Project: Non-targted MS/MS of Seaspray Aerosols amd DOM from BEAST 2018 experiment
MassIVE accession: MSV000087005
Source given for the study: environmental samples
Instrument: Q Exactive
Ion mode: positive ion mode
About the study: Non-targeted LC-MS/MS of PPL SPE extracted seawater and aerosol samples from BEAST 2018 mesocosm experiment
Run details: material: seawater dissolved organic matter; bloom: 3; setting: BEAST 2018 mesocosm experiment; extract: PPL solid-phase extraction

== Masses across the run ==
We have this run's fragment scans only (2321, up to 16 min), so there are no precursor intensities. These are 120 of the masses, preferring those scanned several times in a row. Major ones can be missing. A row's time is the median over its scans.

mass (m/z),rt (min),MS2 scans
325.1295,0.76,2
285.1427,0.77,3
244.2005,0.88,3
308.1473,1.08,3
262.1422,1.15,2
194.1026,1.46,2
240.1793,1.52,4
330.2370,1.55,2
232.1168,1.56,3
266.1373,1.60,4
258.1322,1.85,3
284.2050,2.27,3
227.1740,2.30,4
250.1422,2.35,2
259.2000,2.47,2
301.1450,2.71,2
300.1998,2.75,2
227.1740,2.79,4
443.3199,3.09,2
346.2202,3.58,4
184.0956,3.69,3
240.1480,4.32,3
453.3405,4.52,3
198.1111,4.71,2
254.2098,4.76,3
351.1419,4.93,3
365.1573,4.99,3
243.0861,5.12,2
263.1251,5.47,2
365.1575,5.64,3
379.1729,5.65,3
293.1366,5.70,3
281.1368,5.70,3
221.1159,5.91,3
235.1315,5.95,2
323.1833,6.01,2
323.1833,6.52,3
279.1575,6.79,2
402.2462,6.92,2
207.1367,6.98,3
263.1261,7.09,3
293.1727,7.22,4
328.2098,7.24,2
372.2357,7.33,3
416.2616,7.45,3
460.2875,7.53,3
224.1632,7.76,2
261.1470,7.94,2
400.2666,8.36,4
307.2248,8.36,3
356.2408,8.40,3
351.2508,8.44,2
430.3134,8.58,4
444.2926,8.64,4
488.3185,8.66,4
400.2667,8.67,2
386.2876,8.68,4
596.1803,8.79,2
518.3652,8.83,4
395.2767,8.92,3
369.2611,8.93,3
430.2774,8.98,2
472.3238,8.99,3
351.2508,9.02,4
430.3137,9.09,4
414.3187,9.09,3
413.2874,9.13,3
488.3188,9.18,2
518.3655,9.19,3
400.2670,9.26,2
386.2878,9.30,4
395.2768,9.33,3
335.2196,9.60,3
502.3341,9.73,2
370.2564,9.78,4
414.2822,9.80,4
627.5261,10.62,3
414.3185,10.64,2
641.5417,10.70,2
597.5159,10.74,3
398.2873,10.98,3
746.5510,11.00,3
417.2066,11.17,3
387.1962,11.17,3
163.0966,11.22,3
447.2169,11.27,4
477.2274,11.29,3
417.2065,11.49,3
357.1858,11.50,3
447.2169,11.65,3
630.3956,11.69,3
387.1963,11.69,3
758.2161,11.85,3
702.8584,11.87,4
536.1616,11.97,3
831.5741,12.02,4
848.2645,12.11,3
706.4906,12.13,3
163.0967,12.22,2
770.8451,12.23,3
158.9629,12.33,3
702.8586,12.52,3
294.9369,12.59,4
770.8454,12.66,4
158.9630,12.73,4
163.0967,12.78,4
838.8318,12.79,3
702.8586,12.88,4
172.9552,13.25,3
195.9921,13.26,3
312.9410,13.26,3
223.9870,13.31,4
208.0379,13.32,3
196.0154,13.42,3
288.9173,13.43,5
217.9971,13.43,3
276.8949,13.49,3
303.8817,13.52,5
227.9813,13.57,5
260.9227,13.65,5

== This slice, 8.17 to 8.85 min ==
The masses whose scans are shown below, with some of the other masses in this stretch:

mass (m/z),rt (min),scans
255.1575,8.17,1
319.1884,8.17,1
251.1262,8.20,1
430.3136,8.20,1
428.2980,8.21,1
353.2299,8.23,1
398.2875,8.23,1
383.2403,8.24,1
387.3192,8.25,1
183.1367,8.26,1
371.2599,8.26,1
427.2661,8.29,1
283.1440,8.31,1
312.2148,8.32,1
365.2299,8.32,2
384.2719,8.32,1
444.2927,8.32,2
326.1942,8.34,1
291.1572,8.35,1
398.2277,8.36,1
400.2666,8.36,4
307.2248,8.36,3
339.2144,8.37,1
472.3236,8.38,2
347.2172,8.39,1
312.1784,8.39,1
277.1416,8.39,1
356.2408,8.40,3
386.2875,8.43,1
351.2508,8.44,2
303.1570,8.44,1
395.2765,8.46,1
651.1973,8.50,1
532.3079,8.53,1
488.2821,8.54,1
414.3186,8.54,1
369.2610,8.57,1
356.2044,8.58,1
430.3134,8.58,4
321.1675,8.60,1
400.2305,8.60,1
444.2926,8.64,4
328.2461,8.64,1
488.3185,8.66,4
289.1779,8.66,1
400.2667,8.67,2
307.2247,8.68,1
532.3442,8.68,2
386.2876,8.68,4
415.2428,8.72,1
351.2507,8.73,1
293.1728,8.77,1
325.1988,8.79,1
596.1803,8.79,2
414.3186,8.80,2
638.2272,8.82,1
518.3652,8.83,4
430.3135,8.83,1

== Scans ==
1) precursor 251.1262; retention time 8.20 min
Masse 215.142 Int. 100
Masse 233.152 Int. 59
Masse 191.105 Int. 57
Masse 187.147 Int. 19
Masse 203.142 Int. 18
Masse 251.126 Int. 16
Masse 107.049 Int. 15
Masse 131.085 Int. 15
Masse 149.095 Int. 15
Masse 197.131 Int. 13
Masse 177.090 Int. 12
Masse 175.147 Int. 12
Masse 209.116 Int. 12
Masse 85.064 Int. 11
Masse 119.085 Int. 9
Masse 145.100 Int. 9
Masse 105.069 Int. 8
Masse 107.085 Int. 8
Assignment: Tentative composition C14H19O4+.

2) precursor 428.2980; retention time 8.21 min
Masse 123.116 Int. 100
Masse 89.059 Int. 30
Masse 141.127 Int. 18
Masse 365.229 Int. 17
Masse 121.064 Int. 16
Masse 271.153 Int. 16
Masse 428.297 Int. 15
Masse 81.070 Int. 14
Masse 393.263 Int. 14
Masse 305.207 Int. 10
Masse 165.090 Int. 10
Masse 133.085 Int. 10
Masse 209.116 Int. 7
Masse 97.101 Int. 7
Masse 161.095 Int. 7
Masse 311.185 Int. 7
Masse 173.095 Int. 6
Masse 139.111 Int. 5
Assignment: Likely formula C23H38O6 ([M+NH4]+, ion C23H42NO6+). Confidence 0.96.
Annotated peaks:
81.070: C6H9+
97.101: C7H13+
121.064: C8H9O+
123.116: C9H15+
139.111: C9H15O+
141.127: C9H17O+
161.095: C11H13O+
165.090: C10H13O2+
173.095: C12H13O+
209.116: C12H17O3+
271.153: C14H23O5+
365.229: C21H33O5+
428.297: precursor

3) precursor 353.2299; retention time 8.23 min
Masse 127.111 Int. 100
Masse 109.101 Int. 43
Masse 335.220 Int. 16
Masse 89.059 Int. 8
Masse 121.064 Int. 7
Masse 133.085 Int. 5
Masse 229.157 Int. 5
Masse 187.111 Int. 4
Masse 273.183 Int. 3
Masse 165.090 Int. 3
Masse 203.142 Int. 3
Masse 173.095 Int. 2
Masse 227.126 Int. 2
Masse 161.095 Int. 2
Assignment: The ion is C20H33O5+. Confidence 1.00.
Annotated peaks:
109.101: C8H13+
121.064: C8H9O+
127.111: C8H15O+
187.111: C13H15O+
335.220: C20H31O4+ (loss of H2O)

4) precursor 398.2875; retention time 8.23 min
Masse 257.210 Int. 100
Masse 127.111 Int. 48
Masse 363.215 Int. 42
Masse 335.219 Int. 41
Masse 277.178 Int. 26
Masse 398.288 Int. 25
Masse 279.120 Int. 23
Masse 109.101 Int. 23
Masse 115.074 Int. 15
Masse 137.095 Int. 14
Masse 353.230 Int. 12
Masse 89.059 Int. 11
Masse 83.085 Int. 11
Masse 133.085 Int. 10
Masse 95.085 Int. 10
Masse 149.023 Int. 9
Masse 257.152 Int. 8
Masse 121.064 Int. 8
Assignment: Losses from the precursor: C2H7N to 353.230. Low-mass fragments fit 137.095 C9H13O+, 133.085 C6H13O3+, 127.111 C8H15O+, 121.064 C8H9O+, 115.074 C6H11O2+, 109.101 C8H13+, 95.085 C7H11+, 89.059 C4H9O2+, 83.085 C6H11+.

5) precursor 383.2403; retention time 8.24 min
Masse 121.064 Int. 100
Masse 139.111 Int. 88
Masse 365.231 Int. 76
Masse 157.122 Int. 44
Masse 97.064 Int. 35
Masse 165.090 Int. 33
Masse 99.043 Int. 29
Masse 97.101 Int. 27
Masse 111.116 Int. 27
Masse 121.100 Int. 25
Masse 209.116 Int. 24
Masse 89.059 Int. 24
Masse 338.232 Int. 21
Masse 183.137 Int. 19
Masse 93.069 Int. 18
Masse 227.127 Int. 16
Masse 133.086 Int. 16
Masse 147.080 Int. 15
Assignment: The ion is C21H35O6+. Confidence 0.98.
Annotated peaks:
93.069: C7H9+
97.064: C6H9O+
97.101: C7H13+
99.043: C5H7O2+
111.116: C8H15+
121.064: C8H9O+
121.100: C9H13+
139.111: C9H15O+
147.080: C10H11O+
157.122: C9H17O2+
165.090: C10H13O2+
183.137: C11H19O2+
209.116: C12H17O3+
227.127: C12H19O4+
365.231: C21H33O5+ (loss of H2O)

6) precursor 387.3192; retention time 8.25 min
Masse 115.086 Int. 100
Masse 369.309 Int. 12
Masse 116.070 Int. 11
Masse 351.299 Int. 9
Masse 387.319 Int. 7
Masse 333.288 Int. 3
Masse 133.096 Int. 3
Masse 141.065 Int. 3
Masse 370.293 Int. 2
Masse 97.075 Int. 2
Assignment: [M+H]+ of C21H42N2O4; a weak lead is 3-hydroxyhexadecanoyl ornithine, CCCCCCCCCCCCCC(O)CC(=O)NC(CCCN)C(=O)O or something close to it. Confidence 0.55. Likely class: Carboxylic acids and derivatives.
Annotated peaks:
115.086: C5H11N2O+
116.070: C5H10NO2+
351.299: C21H39N2O2+ (loss of 2 H2O)
369.309: C21H41N2O3+ (loss of H2O)
387.319: precursor

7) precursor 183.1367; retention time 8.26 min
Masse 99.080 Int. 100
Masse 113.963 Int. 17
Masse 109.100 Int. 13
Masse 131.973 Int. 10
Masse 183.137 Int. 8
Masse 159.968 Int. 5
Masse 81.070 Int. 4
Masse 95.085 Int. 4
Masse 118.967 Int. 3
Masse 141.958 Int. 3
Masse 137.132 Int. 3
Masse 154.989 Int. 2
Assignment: The ion is C11H19O2+. Confidence 0.99.
Annotated peaks:
81.070: C6H9+
95.085: C7H11+ (loss of C4H8O2)
99.080: C6H11O+ (loss of C5H8O)
109.100: C8H13+ (loss of C3H6O2)
183.137: precursor

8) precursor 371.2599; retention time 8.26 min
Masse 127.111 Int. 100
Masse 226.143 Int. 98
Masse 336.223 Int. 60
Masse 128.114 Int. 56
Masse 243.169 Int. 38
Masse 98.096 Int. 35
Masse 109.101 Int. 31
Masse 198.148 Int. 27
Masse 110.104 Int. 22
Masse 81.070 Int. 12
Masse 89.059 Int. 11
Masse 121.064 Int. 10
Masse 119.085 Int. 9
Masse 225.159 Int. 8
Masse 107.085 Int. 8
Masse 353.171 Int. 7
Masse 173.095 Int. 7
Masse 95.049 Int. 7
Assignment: Losses from the precursor: H2O + NH3 to 336.223. Low-mass fragments fit 127.111 C8H15O+, 121.064 C8H9O+, 119.085 C9H11+, 109.101 C8H13+, 107.085 C8H11+, 98.096 C6H12N+, 95.049 C6H7O+, 89.059 C4H9O2+, 81.070 C6H9+.

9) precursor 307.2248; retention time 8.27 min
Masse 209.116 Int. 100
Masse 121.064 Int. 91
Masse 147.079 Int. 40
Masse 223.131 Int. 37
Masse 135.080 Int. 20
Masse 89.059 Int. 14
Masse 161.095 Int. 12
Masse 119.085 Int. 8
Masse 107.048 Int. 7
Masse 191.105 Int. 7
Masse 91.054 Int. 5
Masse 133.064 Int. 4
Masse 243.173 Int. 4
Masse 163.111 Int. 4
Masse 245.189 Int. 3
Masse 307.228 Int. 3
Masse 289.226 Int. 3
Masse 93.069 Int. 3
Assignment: The ion is C19H31O3+. Confidence 1.00.
Annotated peaks:
91.054: C7H7+
107.048: C7H7O+
119.085: C9H11+
121.064: C8H9O+
133.064: C9H9O+
135.080: C9H11O+
147.079: C10H11O+
161.095: C11H13O+
191.105: C12H15O2+
209.116: C12H17O3+ (loss of C7H14)
223.131: C13H19O3+ (loss of C6H12)
307.228: precursor

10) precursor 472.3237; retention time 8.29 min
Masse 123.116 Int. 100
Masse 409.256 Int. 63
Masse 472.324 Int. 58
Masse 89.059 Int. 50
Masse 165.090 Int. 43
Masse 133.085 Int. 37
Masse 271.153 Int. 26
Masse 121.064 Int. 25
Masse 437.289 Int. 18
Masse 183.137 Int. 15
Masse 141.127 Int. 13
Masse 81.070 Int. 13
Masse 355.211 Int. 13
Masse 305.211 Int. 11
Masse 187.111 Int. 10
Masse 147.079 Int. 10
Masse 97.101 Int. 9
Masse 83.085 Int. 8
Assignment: Likely formula C25H42O7 ([M+NH4]+, ion C25H46NO7+). Confidence 0.83.
Annotated peaks:
81.070: C6H9+
83.085: C6H11+
97.101: C7H13+
121.064: C8H9O+
123.116: C9H15+
141.127: C9H17O+
147.079: C10H11O+
165.090: C10H13O2+
183.137: C11H19O2+
187.111: C13H15O+
271.153: C14H23O5+
409.256: C23H37O6+
472.324: precursor

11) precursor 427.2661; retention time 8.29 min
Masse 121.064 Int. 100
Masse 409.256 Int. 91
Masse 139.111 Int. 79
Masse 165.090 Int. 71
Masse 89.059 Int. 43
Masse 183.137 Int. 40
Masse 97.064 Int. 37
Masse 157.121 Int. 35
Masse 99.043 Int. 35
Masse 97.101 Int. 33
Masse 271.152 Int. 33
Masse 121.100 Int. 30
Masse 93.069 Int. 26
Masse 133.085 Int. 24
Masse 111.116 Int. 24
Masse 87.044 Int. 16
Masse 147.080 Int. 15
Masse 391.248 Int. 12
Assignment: The ion is C23H39O7+. Confidence 0.99.
Annotated peaks:
87.044: C4H7O2+
89.059: C4H9O2+
93.069: C7H9+
97.064: C6H9O+
97.101: C7H13+
99.043: C5H7O2+
111.116: C8H15+
121.064: C8H9O+
121.100: C9H13+
133.085: C6H13O3+
139.111: C9H15O+
147.080: C10H11O+
157.121: C9H17O2+
165.090: C10H13O2+
183.137: C11H19O2+
271.152: C14H23O5+
409.256: C23H37O6+ (loss of H2O)

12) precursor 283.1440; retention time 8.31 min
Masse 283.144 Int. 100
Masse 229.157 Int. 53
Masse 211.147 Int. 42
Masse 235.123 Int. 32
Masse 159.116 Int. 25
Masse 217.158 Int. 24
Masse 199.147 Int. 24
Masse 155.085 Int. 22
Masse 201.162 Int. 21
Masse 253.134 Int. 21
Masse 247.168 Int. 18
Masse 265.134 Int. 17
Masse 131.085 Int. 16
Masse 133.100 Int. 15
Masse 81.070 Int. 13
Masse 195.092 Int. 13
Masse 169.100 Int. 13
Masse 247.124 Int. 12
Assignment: Tentative composition C16H24ClO2+. Confidence 0.59.
Annotated peaks:
81.070: C6H9+
131.085: C10H11+
133.100: C10H13+
155.085: C12H11+
159.116: C12H15+
169.100: C13H13+
195.092: C12H16Cl+ (loss of C4H8O2)
199.147: C15H19+
201.162: C15H21+ (loss of CH3ClO2)
211.147: C16H19+
217.158: C15H21O+ (loss of CH3ClO)
229.157: C16H21O+
235.123: C15H20Cl+ (loss of CH4O2)
247.168: C16H23O2+ (loss of HCl)
253.134: C15H22ClO+ (loss of CH2O)
265.134: C16H22ClO+ (loss of H2O)
283.144: precursor

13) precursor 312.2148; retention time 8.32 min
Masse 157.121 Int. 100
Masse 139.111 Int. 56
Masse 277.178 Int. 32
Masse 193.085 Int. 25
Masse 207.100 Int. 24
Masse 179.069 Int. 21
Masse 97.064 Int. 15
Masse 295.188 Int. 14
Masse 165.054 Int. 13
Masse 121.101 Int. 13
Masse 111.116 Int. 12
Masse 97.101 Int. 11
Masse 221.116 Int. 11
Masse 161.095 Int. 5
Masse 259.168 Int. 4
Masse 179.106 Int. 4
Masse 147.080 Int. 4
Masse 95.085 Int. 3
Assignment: Likely formula C17H26O4 ([M+NH4]+, ion C17H30NO4+). Confidence 1.00.
Annotated peaks:
97.064: C6H9O+
97.101: C7H13+
111.116: C8H15+
121.101: C9H13+
139.111: C9H15O+
157.121: C9H17O2+
161.095: C11H13O+
165.054: C9H9O3+
259.168: C17H23O2+ (loss of 2 H2O + NH3)
277.178: C17H25O3+ (loss of H2O + NH3)
295.188: C17H27O4+ (loss of NH3)
Ranked candidates for C17H26O4 [M+NH4]+:
0.12 6-Gingerol, CCCCCC(O)CC(=O)CCc1ccc(O)c(OC)c1
0.88 not listed

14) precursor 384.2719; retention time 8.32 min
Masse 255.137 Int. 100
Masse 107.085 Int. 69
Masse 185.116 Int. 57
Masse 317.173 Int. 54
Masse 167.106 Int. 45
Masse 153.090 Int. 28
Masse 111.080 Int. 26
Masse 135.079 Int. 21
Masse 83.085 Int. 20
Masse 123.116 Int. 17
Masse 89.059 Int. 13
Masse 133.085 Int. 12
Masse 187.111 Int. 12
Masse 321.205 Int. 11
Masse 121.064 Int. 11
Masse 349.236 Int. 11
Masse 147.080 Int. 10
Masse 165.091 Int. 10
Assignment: Losses from the precursor: H2O + NH3 to 349.236. Ranked ion formulas (unconfirmed): C21H38NO5+, score 0.62. If C21H38NO5+: assigned ions: 321.205 C19H29O4+, 187.111 C13H15O+, 185.116 C10H17O3+, 167.106 C10H15O2+, 165.091 C10H13O2+, 153.090 C9H13O2+, 147.080 C10H11O+, 135.079 C9H11O+, 123.116 C9H15+, 121.064 C8H9O+, 111.080 C7H11O+, 107.085 C8H11+, 83.085 C6H11+.

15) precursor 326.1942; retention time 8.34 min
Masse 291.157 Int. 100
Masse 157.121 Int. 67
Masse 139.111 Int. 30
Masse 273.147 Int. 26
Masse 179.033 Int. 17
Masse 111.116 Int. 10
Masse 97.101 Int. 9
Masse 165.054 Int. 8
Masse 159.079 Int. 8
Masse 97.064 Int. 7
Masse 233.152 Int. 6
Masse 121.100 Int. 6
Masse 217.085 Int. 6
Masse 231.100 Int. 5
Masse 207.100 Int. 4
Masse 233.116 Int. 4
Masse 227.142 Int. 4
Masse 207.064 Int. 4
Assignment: The ion is C17H28NO5+. Confidence 0.99.
Annotated peaks:
97.064: C6H9O+
97.101: C7H13+
111.116: C8H15+
121.100: C9H13+
139.111: C9H15O+
157.121: C9H17O2+
159.079: C11H11O+
165.054: C9H9O3+
179.033: C9H7O4+
207.100: C12H15O3+
227.142: C16H19O+
231.100: C14H15O3+
233.116: C14H17O3+
233.152: C15H21O2+ (loss of C2H7NO3)
273.147: C17H21O3+ (loss of 2 H2O + NH3)
291.157: C17H23O4+ (loss of H2O + NH3)

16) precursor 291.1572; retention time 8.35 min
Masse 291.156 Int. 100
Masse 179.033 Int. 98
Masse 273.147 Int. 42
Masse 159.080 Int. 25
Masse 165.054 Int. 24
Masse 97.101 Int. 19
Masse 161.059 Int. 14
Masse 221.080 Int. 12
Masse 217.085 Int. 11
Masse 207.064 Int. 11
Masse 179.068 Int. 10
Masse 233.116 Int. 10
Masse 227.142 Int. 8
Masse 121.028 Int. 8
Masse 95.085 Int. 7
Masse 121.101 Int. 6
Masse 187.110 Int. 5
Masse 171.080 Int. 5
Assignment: The ion is C17H23O4+. Confidence 0.98.
Annotated peaks:
95.085: C7H11+
97.101: C7H13+
121.028: C7H5O2+
121.101: C9H13+
159.080: C11H11O+
161.059: C10H9O2+
165.054: C9H9O3+
171.080: C12H11O+
179.033: C9H7O4+
187.110: C13H15O+
207.064: C11H11O4+ (loss of C6H12)
217.085: C13H13O3+ (loss of C4H10O)
221.080: C12H13O4+ (loss of C5H10)
227.142: C16H19O+ (loss of CH2O2 + H2O)
233.116: C14H17O3+ (loss of C3H6O)
273.147: C17H21O3+ (loss of H2O)
291.156: precursor

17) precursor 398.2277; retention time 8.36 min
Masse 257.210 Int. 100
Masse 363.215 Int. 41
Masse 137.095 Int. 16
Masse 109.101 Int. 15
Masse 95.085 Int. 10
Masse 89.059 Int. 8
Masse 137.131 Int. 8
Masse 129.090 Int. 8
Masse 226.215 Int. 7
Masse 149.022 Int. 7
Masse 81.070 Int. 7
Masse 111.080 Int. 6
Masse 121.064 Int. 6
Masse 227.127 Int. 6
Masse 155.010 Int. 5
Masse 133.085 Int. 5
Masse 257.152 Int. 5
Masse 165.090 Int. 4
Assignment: Lipid: LPE 12:0 (C17H36NO7P, [M+H]+). The spectrum gives chain length, not branching or attachment site.
Annotated peaks:
81.070: C6H9+
89.059: C4H9O2+
95.085: C7H11+
109.101: C8H13+
111.080: C7H11O+
121.064: C8H9O+
129.090: C7H13O2+
133.085: C6H13O3+
137.095: C9H13O+
137.131: C10H17+
149.022: C8H5O3+
155.010: C3H8O5P+
165.090: C10H13O2+
226.215: C14H28NO+
257.210: C15H29O3+

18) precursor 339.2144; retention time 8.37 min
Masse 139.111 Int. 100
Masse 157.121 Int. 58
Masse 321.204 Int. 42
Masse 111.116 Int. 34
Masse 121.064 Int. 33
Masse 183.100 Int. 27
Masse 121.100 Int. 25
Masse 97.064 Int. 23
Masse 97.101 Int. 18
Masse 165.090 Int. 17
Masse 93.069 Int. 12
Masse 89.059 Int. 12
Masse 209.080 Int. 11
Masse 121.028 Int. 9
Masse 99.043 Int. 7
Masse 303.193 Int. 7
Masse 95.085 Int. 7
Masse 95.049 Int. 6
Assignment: The ion is C19H31O5+. Confidence 1.00.
Annotated peaks:
93.069: C7H9+
95.049: C6H7O+
95.085: C7H11+
97.064: C6H9O+
97.101: C7H13+
99.043: C5H7O2+
111.116: C8H15+
121.028: C7H5O2+
121.064: C8H9O+
121.100: C9H13+
139.111: C9H15O+
157.121: C9H17O2+
165.090: C10H13O2+
183.100: C10H15O3+
209.080: C11H13O4+
303.193: C19H27O3+ (loss of 2 H2O)
321.204: C19H29O4+ (loss of H2O)

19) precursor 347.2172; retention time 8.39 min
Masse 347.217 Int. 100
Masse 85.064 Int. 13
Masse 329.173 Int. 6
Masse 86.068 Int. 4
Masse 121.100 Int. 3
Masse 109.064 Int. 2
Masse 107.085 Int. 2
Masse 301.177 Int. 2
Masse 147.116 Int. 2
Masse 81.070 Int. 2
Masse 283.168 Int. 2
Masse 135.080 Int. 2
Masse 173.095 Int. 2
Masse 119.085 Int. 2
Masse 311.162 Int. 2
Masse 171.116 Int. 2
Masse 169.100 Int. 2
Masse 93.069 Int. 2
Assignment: Likely formula C19H32O4 ([M+Na]+, ion C19H32NaO4+). Another ion of the same compound would help confirm this. Confidence 0.86.
Annotated peaks:
81.070: C6H9+
85.064: C5H9O+
93.069: C7H9+
107.085: C8H11+
109.064: C7H9O+
119.085: C9H11+
121.100: C9H13+
135.080: C9H11O+
147.116: C11H15+
169.100: C13H13+
171.116: C13H15+
173.095: C12H13O+
347.217: precursor

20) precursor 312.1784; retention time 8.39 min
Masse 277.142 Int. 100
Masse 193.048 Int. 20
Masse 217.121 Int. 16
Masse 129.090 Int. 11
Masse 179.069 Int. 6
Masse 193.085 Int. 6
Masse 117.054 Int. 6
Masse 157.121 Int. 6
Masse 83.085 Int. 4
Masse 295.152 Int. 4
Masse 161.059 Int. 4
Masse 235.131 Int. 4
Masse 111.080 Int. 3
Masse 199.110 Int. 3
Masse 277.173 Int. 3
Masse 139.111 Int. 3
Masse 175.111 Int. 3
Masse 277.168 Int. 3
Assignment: Likely formula C16H22O5 ([M+NH4]+, ion C16H26NO5+). Confidence 0.98.
Annotated peaks:
83.085: C6H11+
117.054: C5H9O3+
129.090: C7H13O2+
157.121: C9H17O2+
179.069: C10H11O3+
193.085: C11H13O3+
217.121: C14H17O2+
277.142: C16H21O4+ (loss of H2O + NH3)
295.152: C16H23O5+ (loss of NH3)

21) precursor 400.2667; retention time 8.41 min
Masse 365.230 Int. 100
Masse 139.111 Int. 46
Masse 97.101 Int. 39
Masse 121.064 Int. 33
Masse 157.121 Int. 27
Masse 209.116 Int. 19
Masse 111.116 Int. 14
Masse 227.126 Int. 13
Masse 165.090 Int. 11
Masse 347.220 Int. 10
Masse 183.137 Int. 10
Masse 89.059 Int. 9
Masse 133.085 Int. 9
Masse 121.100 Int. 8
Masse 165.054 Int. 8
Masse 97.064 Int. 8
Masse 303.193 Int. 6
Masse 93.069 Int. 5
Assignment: The ion is C21H38NO6+. Confidence 0.99.
Annotated peaks:
93.069: C7H9+
97.064: C6H9O+
97.101: C7H13+
111.116: C8H15+
121.064: C8H9O+
121.100: C9H13+
139.111: C9H15O+
157.121: C9H17O2+
165.054: C9H9O3+
165.090: C10H13O2+
183.137: C11H19O2+
209.116: C12H17O3+
227.126: C12H19O4+
303.193: C19H27O3+
347.220: C21H31O4+ (loss of 2 H2O + NH3)
365.230: C21H33O5+ (loss of H2O + NH3)

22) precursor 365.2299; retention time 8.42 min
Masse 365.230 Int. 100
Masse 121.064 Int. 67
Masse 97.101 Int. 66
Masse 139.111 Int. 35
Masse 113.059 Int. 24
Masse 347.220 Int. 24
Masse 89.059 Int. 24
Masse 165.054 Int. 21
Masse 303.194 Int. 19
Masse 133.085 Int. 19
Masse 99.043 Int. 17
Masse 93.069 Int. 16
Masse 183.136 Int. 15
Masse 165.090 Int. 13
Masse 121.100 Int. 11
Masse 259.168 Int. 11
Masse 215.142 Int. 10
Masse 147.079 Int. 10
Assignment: The ion is C21H33O5+. Confidence 0.99.
Annotated peaks:
93.069: C7H9+
97.101: C7H13+
99.043: C5H7O2+
113.059: C6H9O2+
121.064: C8H9O+
121.100: C9H13+
139.111: C9H15O+
147.079: C10H11O+
165.054: C9H9O3+
165.090: C10H13O2+
183.136: C11H19O2+
215.142: C15H19O+
259.168: C17H23O2+
303.194: C19H27O3+ (loss of C2H6O2)
347.220: C21H31O4+ (loss of H2O)
365.230: precursor

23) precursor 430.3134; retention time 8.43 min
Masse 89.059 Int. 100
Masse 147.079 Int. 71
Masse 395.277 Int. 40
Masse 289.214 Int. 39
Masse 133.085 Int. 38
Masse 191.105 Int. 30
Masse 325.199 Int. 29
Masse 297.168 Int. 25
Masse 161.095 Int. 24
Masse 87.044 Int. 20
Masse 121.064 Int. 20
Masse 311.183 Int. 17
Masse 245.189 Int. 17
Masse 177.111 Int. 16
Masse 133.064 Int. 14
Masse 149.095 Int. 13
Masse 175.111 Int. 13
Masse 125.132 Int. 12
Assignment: Likely formula C23H40O6 ([M+NH4]+, ion C23H44NO6+). Confidence 0.99.
Annotated peaks:
87.044: C4H7O2+
121.064: C8H9O+
125.132: C9H17+
133.064: C9H9O+
147.079: C10H11O+
149.095: C10H13O+
161.095: C11H13O+
175.111: C12H15O+
191.105: C12H15O2+
395.277: C23H39O5+ (loss of H2O + NH3)

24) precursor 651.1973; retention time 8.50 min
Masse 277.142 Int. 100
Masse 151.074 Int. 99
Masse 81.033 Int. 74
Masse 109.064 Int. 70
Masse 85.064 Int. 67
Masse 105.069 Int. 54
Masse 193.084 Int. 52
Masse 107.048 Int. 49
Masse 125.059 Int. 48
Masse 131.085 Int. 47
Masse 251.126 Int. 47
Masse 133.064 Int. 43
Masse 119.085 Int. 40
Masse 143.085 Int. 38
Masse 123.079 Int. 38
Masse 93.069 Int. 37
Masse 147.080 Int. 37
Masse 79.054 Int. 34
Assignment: Low-mass fragments fit 151.074 C9H11O2+, 143.085 C11H11+, 131.085 C10H11+, 125.059 C7H9O2+, 123.079 C8H11O+, 119.085 C9H11+, 109.064 C7H9O+, 107.048 C7H7O+, 105.069 C8H9+, 93.069 C7H9+, 85.064 C5H9O+, 81.033 C5H5O+, 79.054 C6H7+. Ranked ion formulas (unconfirmed): C41H31O8+, score 0.27.

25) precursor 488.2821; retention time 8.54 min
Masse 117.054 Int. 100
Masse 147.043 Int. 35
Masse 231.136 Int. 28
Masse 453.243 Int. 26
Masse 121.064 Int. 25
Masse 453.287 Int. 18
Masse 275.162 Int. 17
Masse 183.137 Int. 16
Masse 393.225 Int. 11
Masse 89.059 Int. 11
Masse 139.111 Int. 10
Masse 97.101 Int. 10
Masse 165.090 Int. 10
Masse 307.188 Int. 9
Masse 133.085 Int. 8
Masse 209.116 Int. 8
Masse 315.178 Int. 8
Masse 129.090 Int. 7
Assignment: Tentative composition C24H42NO9+. Confidence 0.56.
Annotated peaks:
89.059: C4H9O2+
97.101: C7H13+
117.054: C5H9O3+
121.064: C8H9O+
129.090: C7H13O2+
133.085: C6H13O3+
139.111: C9H15O+
147.043: C9H7O2+
165.090: C10H13O2+
183.137: C11H19O2+
209.116: C12H17O3+
231.136: C15H19O2+
307.188: C18H27O4+
315.178: C16H27O6+
393.225: C22H33O6+

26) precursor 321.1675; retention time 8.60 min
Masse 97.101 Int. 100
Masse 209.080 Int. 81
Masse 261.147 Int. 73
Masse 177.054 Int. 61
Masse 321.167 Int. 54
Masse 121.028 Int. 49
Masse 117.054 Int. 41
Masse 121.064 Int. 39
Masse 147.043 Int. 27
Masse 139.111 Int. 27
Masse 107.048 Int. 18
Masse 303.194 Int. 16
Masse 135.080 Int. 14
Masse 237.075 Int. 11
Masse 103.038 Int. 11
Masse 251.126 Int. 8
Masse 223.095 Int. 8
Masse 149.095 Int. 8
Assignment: Tentative composition C18H25O5+. Confidence 0.84.
Annotated peaks:
97.101: C7H13+
103.038: C4H7O3+
107.048: C7H7O+
117.054: C5H9O3+
121.028: C7H5O2+
121.064: C8H9O+
135.080: C9H11O+
139.111: C9H15O+
147.043: C9H7O2+
149.095: C10H13O+
177.054: C10H9O3+
209.080: C11H13O4+
223.095: C12H15O4+ (loss of C6H10O)
237.075: C12H13O5+ (loss of C6H12)
251.126: C14H19O4+ (loss of C4H6O)
261.147: C16H21O3+ (loss of C2H4O2)
321.167: precursor

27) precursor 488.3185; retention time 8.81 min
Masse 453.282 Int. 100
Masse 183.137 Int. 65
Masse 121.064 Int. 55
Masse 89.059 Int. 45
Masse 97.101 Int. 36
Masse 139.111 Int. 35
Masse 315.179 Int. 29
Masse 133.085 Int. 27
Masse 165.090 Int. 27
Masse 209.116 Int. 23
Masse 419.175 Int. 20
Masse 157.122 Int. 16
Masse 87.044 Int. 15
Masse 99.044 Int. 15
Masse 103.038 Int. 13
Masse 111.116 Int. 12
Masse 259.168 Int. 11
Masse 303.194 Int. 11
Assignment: Likely formula C25H42O8 ([M+NH4]+, ion C25H46NO8+). Confidence 0.98.
Annotated peaks:
87.044: C4H7O2+
89.059: C4H9O2+
97.101: C7H13+
99.044: C5H7O2+
103.038: C4H7O3+
111.116: C8H15+
121.064: C8H9O+
133.085: C6H13O3+
139.111: C9H15O+
157.122: C9H17O2+
165.090: C10H13O2+
183.137: C11H19O2+
209.116: C12H17O3+
259.168: C17H23O2+
315.179: C16H27O6+
453.282: C25H41O7+ (loss of H2O + NH3)

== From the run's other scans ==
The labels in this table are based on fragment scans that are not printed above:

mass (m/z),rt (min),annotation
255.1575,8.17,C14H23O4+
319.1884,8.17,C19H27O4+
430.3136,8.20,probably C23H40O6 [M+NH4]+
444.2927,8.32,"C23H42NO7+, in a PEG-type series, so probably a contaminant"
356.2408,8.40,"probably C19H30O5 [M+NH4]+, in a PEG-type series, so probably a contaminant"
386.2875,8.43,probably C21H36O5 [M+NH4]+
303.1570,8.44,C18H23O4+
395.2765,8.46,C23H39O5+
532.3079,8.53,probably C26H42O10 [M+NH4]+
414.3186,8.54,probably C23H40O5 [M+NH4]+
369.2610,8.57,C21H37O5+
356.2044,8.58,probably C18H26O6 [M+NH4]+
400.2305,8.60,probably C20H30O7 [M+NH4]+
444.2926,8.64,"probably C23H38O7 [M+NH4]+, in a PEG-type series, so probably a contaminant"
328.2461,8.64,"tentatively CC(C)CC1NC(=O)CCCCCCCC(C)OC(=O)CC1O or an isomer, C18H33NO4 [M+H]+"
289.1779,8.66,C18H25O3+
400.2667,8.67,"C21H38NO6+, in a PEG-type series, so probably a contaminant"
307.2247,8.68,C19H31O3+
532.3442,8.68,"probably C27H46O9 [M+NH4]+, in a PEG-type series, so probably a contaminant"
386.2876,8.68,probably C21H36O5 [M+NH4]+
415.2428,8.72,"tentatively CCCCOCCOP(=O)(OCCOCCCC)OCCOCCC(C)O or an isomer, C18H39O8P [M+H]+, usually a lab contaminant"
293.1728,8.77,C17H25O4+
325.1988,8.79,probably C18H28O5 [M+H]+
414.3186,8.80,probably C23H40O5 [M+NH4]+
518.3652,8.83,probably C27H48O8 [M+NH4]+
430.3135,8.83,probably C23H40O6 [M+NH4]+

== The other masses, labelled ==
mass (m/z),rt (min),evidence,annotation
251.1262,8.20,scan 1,tentatively C14H19O4+
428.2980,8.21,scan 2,probably C23H38O6 [M+NH4]+
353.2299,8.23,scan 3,C20H33O5+
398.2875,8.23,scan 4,unassigned
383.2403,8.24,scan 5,C21H35O6+
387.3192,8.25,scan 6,"tentatively 3-hydroxyhexadecanoyl ornithine or an isomer, C21H42N2O4 [M+H]+"
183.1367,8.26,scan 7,C11H19O2+
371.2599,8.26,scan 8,unassigned
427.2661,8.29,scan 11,C23H39O7+
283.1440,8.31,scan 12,tentatively C16H24ClO2+
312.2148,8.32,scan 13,"probably C17H26O4 [M+NH4]+, in a PEG-type series, so probably a contaminant"
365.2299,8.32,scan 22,C21H33O5+
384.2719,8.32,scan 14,unassigned
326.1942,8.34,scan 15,C17H28NO5+
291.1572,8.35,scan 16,C17H23O4+
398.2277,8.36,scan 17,"LPE 12:0, C17H36NO7P [M+H]+"
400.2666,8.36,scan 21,"C21H38NO6+, in a PEG-type series, so probably a contaminant"
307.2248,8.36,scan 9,C19H31O3+
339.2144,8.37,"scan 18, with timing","probably [M+H]+ of the molecule that gives 356.2408 (C19H30O5), in a PEG-type series, so probably a contaminant"
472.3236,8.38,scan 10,probably C25H42O7 [M+NH4]+
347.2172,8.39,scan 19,probably C19H32O4 [M+Na]+
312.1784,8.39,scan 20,probably C16H22O5 [M+NH4]+
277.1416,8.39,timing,probably [M+H-H2O]+ of the molecule that gives 312.1784 (C16H22O5)
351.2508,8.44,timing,probably [M+H-H2O]+ of the molecule that gives 386.2875 (C21H36O5)
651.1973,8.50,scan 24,unassigned
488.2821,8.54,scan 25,tentatively C24H42NO9+
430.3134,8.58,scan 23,probably C23H40O6 [M+NH4]+
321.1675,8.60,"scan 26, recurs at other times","tentatively C18H25O5+ (perhaps background, or a peak's tail)"
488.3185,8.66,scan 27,"probably C25H42O8 [M+NH4]+, in a PEG-type series, so probably a contaminant"
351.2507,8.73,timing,probably [M+H-H2O]+ of the molecule that gives 386.2876 (C21H36O5)
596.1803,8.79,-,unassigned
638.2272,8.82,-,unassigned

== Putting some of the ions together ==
- At 8.39 min, 2 masses probably come from one molecule, C16H22O5: 312.1784 [M+NH4]+ and 277.1416 [M+H-H2O]+.
- At 8.40 min, 2 masses probably come from one molecule, C19H30O5, in a PEG-type series, so probably a contaminant: 356.2408 [M+NH4]+ and 339.2144 [M+H]+.
- At 8.43 min, 2 masses probably come from one molecule, C21H36O5: 386.2875 [M+NH4]+ and 351.2508 [M+H-H2O]+.
- At 8.68 min, 2 masses probably come from one molecule, C21H36O5: 386.2876 [M+NH4]+ and 351.2507 [M+H-H2O]+.